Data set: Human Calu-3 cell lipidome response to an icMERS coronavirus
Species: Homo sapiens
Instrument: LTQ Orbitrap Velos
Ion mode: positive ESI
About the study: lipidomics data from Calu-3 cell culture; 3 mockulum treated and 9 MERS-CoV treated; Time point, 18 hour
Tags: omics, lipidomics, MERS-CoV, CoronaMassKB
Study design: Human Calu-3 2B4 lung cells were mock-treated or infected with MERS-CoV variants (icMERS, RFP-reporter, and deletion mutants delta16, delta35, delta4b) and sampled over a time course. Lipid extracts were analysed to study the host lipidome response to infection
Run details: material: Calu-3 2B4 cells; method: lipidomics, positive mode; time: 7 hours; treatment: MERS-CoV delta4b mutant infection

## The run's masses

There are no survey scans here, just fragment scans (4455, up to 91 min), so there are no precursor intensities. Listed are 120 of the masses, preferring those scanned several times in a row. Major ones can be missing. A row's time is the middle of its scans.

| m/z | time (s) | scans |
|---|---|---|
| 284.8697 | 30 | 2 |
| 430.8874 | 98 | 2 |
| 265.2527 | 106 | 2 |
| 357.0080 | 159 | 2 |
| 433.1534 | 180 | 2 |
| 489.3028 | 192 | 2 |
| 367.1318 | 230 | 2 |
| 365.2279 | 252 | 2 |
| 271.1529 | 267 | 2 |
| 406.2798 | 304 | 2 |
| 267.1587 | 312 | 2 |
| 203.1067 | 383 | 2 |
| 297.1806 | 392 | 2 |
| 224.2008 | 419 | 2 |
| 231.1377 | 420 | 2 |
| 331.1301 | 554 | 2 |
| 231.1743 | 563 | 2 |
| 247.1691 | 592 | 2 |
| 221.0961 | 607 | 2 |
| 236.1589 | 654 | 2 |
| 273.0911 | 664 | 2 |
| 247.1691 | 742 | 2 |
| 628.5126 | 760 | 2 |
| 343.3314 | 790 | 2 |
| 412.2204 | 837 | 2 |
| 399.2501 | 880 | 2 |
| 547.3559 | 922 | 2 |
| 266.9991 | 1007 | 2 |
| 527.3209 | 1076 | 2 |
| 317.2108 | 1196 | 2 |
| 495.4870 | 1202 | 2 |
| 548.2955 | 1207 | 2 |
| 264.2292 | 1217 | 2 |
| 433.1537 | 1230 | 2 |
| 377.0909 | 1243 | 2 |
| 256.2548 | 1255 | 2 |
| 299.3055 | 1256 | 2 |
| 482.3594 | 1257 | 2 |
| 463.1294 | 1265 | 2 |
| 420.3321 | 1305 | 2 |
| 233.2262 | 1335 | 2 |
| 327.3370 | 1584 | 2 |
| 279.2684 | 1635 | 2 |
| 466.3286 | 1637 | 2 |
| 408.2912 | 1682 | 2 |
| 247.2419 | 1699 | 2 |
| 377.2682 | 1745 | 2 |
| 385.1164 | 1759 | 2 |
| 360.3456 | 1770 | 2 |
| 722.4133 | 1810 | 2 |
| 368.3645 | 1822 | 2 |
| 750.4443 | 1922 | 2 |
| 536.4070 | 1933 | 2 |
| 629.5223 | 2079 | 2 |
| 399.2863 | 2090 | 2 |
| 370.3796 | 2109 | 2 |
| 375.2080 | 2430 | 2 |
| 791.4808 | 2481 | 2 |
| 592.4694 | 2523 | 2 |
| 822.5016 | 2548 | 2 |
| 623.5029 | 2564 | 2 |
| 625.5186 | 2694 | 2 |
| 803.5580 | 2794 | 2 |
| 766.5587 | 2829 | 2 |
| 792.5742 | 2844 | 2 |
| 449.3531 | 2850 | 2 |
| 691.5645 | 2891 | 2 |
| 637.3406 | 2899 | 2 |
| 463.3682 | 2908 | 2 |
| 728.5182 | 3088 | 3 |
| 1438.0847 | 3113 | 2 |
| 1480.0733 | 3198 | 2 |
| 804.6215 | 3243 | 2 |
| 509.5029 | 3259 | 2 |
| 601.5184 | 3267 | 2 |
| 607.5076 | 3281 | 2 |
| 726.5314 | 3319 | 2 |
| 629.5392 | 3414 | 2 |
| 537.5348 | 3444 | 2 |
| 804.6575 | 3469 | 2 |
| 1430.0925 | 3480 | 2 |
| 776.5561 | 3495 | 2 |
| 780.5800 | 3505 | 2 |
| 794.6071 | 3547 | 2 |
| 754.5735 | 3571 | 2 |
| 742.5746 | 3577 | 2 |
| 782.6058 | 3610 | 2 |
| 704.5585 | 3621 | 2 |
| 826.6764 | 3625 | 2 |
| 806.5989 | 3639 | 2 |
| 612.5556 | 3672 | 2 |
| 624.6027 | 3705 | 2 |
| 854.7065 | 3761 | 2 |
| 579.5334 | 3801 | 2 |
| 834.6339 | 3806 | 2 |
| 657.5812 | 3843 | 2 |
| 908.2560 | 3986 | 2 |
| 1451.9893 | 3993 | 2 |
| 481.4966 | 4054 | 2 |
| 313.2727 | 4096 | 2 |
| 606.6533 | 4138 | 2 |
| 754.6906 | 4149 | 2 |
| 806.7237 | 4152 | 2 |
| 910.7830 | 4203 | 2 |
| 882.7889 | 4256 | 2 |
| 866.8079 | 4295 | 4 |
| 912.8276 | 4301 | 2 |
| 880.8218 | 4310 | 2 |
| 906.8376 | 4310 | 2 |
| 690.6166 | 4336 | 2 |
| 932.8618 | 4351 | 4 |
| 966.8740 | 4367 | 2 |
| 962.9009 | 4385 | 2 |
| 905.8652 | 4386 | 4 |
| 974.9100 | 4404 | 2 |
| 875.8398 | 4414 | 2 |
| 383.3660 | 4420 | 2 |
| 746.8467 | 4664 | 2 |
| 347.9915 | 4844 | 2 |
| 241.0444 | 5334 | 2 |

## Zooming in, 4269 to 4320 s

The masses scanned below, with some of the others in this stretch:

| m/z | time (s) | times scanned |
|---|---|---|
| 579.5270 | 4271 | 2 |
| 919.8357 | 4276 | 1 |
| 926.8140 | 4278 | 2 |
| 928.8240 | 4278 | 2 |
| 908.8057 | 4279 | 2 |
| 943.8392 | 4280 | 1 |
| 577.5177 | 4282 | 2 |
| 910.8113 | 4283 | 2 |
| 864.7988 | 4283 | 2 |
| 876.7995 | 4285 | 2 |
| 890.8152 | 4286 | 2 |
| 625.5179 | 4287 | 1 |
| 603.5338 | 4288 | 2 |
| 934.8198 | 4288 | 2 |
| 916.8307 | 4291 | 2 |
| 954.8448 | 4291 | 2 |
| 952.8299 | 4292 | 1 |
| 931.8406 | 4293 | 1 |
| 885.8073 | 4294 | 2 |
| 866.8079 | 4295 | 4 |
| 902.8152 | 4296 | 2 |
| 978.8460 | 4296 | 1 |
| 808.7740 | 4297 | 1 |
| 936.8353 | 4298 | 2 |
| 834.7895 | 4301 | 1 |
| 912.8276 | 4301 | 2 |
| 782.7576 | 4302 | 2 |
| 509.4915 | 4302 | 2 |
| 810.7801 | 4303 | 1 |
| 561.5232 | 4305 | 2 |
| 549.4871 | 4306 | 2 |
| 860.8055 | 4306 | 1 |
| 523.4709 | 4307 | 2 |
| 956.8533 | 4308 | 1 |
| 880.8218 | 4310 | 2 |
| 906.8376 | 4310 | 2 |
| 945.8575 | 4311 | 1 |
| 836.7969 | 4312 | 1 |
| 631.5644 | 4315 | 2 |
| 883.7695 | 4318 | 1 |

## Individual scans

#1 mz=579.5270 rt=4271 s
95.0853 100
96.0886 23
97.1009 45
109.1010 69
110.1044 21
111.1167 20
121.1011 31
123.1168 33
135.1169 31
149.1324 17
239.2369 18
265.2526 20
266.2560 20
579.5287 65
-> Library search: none. Formula: undetermined. Fragments with one fitting formula: 149.1324 C11H17+, 135.1169 C10H15+, 123.1168 C9H15+, 121.1011 C9H13+, 111.1167 C8H15+, 109.1010 C8H13+, 97.1009 C7H13+, 95.0853 C7H11+.

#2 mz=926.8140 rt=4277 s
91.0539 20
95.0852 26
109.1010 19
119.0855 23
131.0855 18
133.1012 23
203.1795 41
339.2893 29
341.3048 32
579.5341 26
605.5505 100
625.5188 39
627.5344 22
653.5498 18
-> Lipid: TG 56:5 (C59H104O6, [M+NH4]+).
Fragment ions: m/z 91.0539 C7H7+ | m/z 95.0852 C7H11+ | m/z 109.1010 C8H13+ | m/z 119.0855 C9H11+ | m/z 131.0855 C10H11+ | m/z 133.1012 C10H13+ | m/z 203.1795 C15H23+ | m/z 339.2893 C21H39O3+ | m/z 341.3048 C21H41O3+ | m/z 579.5341 C37H71O4+ | m/z 605.5505 C39H73O4+ | m/z 625.5188 C41H69O4+ | m/z 627.5344 C41H71O4+ | m/z 653.5498 C43H73O4+

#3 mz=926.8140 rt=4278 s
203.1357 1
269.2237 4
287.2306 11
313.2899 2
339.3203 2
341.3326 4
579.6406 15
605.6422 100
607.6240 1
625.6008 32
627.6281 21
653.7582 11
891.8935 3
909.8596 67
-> Ion formula probably C59H108NO6+. This scan alone may not settle the call.

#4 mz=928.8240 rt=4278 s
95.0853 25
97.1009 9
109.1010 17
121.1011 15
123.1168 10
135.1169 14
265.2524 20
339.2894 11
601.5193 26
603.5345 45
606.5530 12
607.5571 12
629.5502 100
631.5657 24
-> Ion formula probably C59H108NO6+.

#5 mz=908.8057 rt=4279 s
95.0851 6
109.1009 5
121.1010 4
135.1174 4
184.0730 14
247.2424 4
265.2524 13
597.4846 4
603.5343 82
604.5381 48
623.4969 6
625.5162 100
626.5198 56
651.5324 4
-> The ion is C59H106NO5+. Another ion of the same compound would help confirm this.
Fragment ions: m/z 95.0851 C7H11+ | m/z 109.1009 C8H13+ | m/z 135.1174 C10H15+ | m/z 265.2524 C18H33O+ | m/z 603.5343 C39H71O4+ | m/z 625.5162 C41H69O4+

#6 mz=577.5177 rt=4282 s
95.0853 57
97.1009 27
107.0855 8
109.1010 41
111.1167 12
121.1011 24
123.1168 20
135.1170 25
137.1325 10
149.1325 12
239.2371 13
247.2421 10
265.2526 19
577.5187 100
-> The ion is C37H69O4+.
Fragment ions: m/z 95.0853 C7H11+ | m/z 97.1009 C7H13+ | m/z 107.0855 C8H11+ | m/z 109.1010 C8H13+ | m/z 111.1167 C8H15+ | m/z 121.1011 C9H13+ | m/z 123.1168 C9H15+ | m/z 135.1170 C10H15+ | m/z 137.1325 C10H17+ | m/z 149.1325 C11H17+ | m/z 239.2371 C16H31O+ | m/z 247.2421 C18H31+ | m/z 265.2526 C18H33O+ | m/z 577.5187 C37H69O4+ precursor

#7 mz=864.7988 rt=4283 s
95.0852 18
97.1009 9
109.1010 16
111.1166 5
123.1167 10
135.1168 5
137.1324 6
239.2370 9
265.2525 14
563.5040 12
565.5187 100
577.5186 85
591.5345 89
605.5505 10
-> triacylglycerol; TG 51:1; C54H102O6; [M+NH4]+.
Fragment ions: m/z 95.0852 C7H11+ | m/z 97.1009 C7H13+ | m/z 109.1010 C8H13+ | m/z 111.1166 C8H15+ | m/z 123.1167 C9H15+ | m/z 135.1168 C10H15+ | m/z 137.1324 C10H17+ | m/z 239.2370 C16H31O+ | m/z 265.2525 C18H33O+ | m/z 563.5040 C36H67O4+ | m/z 565.5187 C36H69O4+ | m/z 577.5186 C37H69O4+ | m/z 591.5345 C38H71O4+ | m/z 605.5505 C39H73O4+

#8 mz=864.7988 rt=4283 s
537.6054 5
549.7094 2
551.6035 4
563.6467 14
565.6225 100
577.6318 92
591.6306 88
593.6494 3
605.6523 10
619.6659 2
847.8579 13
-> Ion formula probably C54H106NO6+. This scan alone may not settle the call.

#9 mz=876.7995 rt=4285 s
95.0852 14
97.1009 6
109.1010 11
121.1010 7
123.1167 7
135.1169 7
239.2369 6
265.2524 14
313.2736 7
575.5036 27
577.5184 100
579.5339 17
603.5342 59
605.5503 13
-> Level 3: TG 52:2 | C55H102O6 | [M+NH4]+.
Fragment ions: m/z 95.0852 C7H11+ | m/z 97.1009 C7H13+ | m/z 109.1010 C8H13+ | m/z 121.1010 C9H13+ | m/z 123.1167 C9H15+ | m/z 135.1169 C10H15+ | m/z 239.2369 C16H31O+ | m/z 265.2524 C18H33O+ | m/z 313.2736 C19H37O3+ | m/z 575.5036 C37H67O4+ | m/z 577.5184 C37H69O4+ | m/z 579.5339 C37H71O4+ | m/z 603.5342 C39H71O4+ | m/z 605.5503 C39H73O4+

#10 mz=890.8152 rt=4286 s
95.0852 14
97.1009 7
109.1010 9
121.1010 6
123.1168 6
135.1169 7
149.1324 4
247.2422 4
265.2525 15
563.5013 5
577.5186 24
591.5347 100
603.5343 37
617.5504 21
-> Lipid: TG 53:2 (C56H104O6, [M+NH4]+). Sum composition; the individual chains are not resolved.
Fragment ions: m/z 95.0852 C7H11+ | m/z 97.1009 C7H13+ | m/z 109.1010 C8H13+ | m/z 121.1010 C9H13+ | m/z 123.1168 C9H15+ | m/z 135.1169 C10H15+ | m/z 149.1324 C11H17+ | m/z 247.2422 C18H31+ | m/z 265.2525 C18H33O+ | m/z 563.5013 C36H67O4+ | m/z 577.5186 C37H69O4+ | m/z 591.5347 C38H71O4+ | m/z 603.5343 C39H71O4+ | m/z 617.5504 C40H73O4+

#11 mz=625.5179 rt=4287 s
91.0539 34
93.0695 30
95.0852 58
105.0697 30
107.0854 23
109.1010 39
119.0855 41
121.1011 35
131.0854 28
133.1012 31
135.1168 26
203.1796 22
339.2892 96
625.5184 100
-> The ion is C41H69O4+.
Fragment ions: m/z 91.0539 C7H7+ | m/z 93.0695 C7H9+ | m/z 95.0852 C7H11+ | m/z 105.0697 C8H9+ | m/z 107.0854 C8H11+ | m/z 109.1010 C8H13+ | m/z 119.0855 C9H11+ | m/z 121.1011 C9H13+ | m/z 131.0854 C10H11+ | m/z 133.1012 C10H13+ | m/z 135.1168 C10H15+ | m/z 203.1796 C15H23+ | m/z 339.2892 C21H39O3+ | m/z 625.5184 C41H69O4+ precursor

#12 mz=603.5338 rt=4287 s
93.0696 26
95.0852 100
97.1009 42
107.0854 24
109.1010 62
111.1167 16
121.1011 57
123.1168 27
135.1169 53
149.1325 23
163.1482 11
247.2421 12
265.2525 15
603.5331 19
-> The ion is C39H71O4+.
Fragment ions: m/z 93.0696 C7H9+ | m/z 95.0852 C7H11+ | m/z 97.1009 C7H13+ | m/z 107.0854 C8H11+ | m/z 109.1010 C8H13+ | m/z 111.1167 C8H15+ | m/z 121.1011 C9H13+ | m/z 123.1168 C9H15+ | m/z 135.1169 C10H15+ | m/z 149.1325 C11H17+ | m/z 163.1482 C12H19+ | m/z 247.2421 C18H31+ | m/z 265.2525 C18H33O+ | m/z 603.5331 C39H71O4+ precursor

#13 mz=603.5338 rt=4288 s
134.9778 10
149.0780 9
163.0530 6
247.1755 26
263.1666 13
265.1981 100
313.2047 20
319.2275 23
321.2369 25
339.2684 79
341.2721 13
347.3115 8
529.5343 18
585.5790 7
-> Ion formula probably C39H71O4+.

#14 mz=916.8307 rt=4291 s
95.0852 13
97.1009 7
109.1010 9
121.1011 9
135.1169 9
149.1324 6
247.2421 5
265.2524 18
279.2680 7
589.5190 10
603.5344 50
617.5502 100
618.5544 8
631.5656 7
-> [M+NH4]+ of TG 55:3, C58H106O6 (rule-based lipid annotation).
Fragment ions: m/z 95.0852 C7H11+ | m/z 97.1009 C7H13+ | m/z 109.1010 C8H13+ | m/z 121.1011 C9H13+ | m/z 135.1169 C10H15+ | m/z 149.1324 C11H17+ | m/z 247.2421 C18H31+ | m/z 265.2524 C18H33O+ | m/z 279.2680 C19H35O+ | m/z 589.5190 C38H69O4+ | m/z 603.5344 C39H71O4+ | m/z 617.5502 C40H73O4+ | m/z 631.5656 C41H75O4+

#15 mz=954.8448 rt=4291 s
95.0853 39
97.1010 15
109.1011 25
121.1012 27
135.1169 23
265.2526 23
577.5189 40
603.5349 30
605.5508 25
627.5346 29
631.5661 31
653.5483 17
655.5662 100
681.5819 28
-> triacylglycerol; TG 58:5; C61H108O6; [M+NH4]+.
Fragment ions: m/z 95.0853 C7H11+ | m/z 97.1010 C7H13+ | m/z 109.1011 C8H13+ | m/z 121.1012 C9H13+ | m/z 135.1169 C10H15+ | m/z 265.2526 C18H33O+ | m/z 577.5189 C37H69O4+ | m/z 603.5349 C39H71O4+ | m/z 605.5508 C39H73O4+ | m/z 627.5346 C41H71O4+ | m/z 631.5661 C41H75O4+ | m/z 653.5483 C43H73O4+ | m/z 655.5662 C43H75O4+ | m/z 681.5819 C45H77O4+

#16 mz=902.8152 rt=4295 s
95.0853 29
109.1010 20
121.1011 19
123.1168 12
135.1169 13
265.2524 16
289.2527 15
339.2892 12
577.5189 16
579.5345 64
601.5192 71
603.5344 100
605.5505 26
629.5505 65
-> triacylglycerol; TG 54:3; C57H104O6; [M+NH4]+.
Fragment ions: m/z 95.0853 C7H11+ | m/z 109.1010 C8H13+ | m/z 121.1011 C9H13+ | m/z 123.1168 C9H15+ | m/z 135.1169 C10H15+ | m/z 265.2524 C18H33O+ | m/z 289.2527 C20H33O+ | m/z 339.2892 C21H39O3+ | m/z 577.5189 C37H69O4+ | m/z 579.5345 C37H71O4+ | m/z 601.5192 C39H69O4+ | m/z 603.5344 C39H71O4+ | m/z 605.5505 C39H73O4+ | m/z 629.5505 C41H73O4+

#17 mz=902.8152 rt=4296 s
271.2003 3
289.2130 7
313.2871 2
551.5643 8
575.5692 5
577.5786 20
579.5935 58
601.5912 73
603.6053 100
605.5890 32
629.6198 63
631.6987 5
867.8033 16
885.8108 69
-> The ion is C57H108NO6+.
Fragment ions: m/z 601.5912 C41H77O2+ | m/z 603.6053 C41H79O2+ | m/z 605.5890 C40H77O3+ | m/z 867.8033 C57H105NO4+• | m/z 885.8108 C57H107NO5+•

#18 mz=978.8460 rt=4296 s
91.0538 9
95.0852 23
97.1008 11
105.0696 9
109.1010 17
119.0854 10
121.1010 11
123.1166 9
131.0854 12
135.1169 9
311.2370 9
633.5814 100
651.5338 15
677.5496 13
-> [M+NH4]+ of TG 60:7, C63H108O6 (rule-based lipid annotation). Sum composition; the individual chains are not resolved.
Fragment ions: m/z 91.0538 C7H7+ | m/z 95.0852 C7H11+ | m/z 97.1008 C7H13+ | m/z 105.0696 C8H9+ | m/z 109.1010 C8H13+ | m/z 119.0854 C9H11+ | m/z 121.1010 C9H13+ | m/z 123.1166 C9H15+ | m/z 131.0854 C10H11+ | m/z 135.1169 C10H15+ | m/z 311.2370 C22H31O+ | m/z 633.5814 C41H77O4+ | m/z 651.5338 C43H71O4+ | m/z 677.5496 C45H73O4+

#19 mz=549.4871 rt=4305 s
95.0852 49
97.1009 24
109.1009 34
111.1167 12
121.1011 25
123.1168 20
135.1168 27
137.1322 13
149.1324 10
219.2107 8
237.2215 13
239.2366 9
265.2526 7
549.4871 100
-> The ion is C35H65O4+.
Fragment ions: m/z 95.0852 C7H11+ | m/z 97.1009 C7H13+ | m/z 109.1009 C8H13+ | m/z 111.1167 C8H15+ | m/z 121.1011 C9H13+ | m/z 123.1168 C9H15+ | m/z 135.1168 C10H15+ | m/z 137.1322 C10H17+ | m/z 149.1324 C11H17+ | m/z 219.2107 C16H27+ | m/z 237.2215 C16H29O+ | m/z 239.2366 C16H31O+ | m/z 265.2526 C18H33O+ | m/z 549.4871 C35H65O4+ precursor

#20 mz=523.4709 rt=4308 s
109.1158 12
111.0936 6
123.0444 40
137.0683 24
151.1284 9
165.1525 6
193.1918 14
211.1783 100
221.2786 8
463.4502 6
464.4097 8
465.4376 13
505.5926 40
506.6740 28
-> The ion is C33H63O4+. This scan alone may not settle the call.

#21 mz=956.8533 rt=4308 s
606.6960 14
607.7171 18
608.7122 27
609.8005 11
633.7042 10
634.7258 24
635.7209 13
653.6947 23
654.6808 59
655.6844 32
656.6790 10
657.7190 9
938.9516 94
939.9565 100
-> Ion formula probably C61H112NO6+. What was isolated is the M+2 isotope of that ion.

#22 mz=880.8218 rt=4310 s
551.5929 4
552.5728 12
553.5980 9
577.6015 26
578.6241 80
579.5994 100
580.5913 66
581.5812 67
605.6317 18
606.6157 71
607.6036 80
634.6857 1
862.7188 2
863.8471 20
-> Ion formula probably C55H108NO6+. What was isolated is the M+2 isotope of that ion.

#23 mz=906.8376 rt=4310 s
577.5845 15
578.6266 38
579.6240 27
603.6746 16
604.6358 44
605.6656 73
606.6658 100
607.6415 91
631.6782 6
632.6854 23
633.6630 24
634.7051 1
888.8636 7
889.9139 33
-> Ion formula probably C57H110NO6+. What was isolated is the M+2 isotope of that ion.

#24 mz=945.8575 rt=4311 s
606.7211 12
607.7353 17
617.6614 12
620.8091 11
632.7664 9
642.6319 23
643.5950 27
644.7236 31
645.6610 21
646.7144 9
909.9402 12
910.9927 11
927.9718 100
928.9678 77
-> Ion formula probably C59H113N2O6+. Another ion of the same compound would help confirm this.

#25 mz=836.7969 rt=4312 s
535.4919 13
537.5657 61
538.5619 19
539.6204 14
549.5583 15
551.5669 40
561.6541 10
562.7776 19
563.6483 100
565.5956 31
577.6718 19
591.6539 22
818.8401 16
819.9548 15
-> Ion formula probably C53H104NO5+. What was isolated is the M+2 isotope of that ion.

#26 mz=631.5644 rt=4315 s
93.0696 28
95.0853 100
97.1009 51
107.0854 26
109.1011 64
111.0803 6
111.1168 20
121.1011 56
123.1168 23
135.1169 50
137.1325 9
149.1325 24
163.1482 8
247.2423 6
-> Ion formula probably C41H75O4+.
Fragment ions: m/z 93.0696 C7H9+ | m/z 95.0853 C7H11+ | m/z 97.1009 C7H13+ | m/z 107.0854 C8H11+ | m/z 109.1011 C8H13+ | m/z 111.0803 C7H11O+ | m/z 111.1168 C8H15+ | m/z 121.1011 C9H13+ | m/z 123.1168 C9H15+ | m/z 135.1169 C10H15+ | m/z 137.1325 C10H17+ | m/z 149.1325 C11H17+ | m/z 163.1482 C12H19+ | m/z 247.2423 C18H31+

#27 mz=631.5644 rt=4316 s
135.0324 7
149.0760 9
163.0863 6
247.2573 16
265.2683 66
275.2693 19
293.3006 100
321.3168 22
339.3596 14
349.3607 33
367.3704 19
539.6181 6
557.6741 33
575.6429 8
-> The ion is C41H75O4+. This scan alone may not settle the call.

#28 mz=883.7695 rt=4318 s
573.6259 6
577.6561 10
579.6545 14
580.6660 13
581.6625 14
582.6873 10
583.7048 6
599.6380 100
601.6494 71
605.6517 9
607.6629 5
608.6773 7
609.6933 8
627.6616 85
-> The ion is C55H104NaO6+. This scan alone may not settle the call.

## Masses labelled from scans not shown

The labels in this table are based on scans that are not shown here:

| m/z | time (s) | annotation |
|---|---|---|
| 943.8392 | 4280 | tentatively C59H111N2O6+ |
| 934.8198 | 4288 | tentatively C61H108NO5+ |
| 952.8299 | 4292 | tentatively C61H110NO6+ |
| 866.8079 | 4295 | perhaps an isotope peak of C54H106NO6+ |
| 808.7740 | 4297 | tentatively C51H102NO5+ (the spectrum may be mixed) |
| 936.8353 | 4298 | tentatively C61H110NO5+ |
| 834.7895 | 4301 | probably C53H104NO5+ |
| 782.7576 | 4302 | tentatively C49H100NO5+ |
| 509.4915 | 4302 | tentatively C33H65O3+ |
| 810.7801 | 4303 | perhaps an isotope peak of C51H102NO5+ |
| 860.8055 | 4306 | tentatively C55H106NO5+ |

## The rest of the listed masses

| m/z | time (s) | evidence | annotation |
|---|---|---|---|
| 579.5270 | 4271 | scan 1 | unknown |
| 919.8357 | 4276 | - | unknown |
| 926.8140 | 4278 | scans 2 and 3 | TG 56:5, C59H104O6 [M+NH4]+ |
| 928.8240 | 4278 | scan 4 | perhaps an isotope peak of C59H108NO6+ |
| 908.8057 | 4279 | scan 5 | probably C59H106NO5+ |
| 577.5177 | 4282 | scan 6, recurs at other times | C37H69O4+ (perhaps background, or a peak's tail) |
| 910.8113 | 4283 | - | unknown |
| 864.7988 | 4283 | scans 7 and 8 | TG 51:1, C54H102O6 [M+NH4]+ |
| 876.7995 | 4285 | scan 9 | TG 52:2, C55H102O6 [M+NH4]+ |
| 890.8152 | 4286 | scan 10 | TG 53:2, C56H104O6 [M+NH4]+ |
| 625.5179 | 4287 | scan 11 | C41H69O4+ |
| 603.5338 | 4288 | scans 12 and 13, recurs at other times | C39H71O4+ (perhaps background, or a peak's tail) |
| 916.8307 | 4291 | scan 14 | TG 55:3, C58H106O6 [M+NH4]+ |
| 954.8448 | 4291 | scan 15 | TG 58:5, C61H108O6 [M+NH4]+ |
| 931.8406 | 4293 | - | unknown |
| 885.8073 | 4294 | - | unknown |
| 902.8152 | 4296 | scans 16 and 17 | TG 54:3, C57H104O6 [M+NH4]+ |
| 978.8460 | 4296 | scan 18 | TG 60:7, C63H108O6 [M+NH4]+ |
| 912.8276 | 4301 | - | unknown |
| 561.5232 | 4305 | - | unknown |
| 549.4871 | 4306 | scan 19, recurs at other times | C35H65O4+ (perhaps background, or a peak's tail) |
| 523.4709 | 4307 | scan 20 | probably C33H63O4+ |
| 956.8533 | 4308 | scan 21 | perhaps an isotope peak of C61H112NO6+ |
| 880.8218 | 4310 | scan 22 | perhaps an isotope peak of C55H108NO6+ |
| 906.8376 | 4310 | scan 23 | perhaps an isotope peak of C57H110NO6+ |
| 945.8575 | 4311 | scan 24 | tentatively C59H113N2O6+ |
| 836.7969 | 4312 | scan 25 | perhaps an isotope peak of C53H104NO5+ |
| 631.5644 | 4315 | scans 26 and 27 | tentatively C41H75O4+ |
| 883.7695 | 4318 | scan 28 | probably C55H104NaO6+ |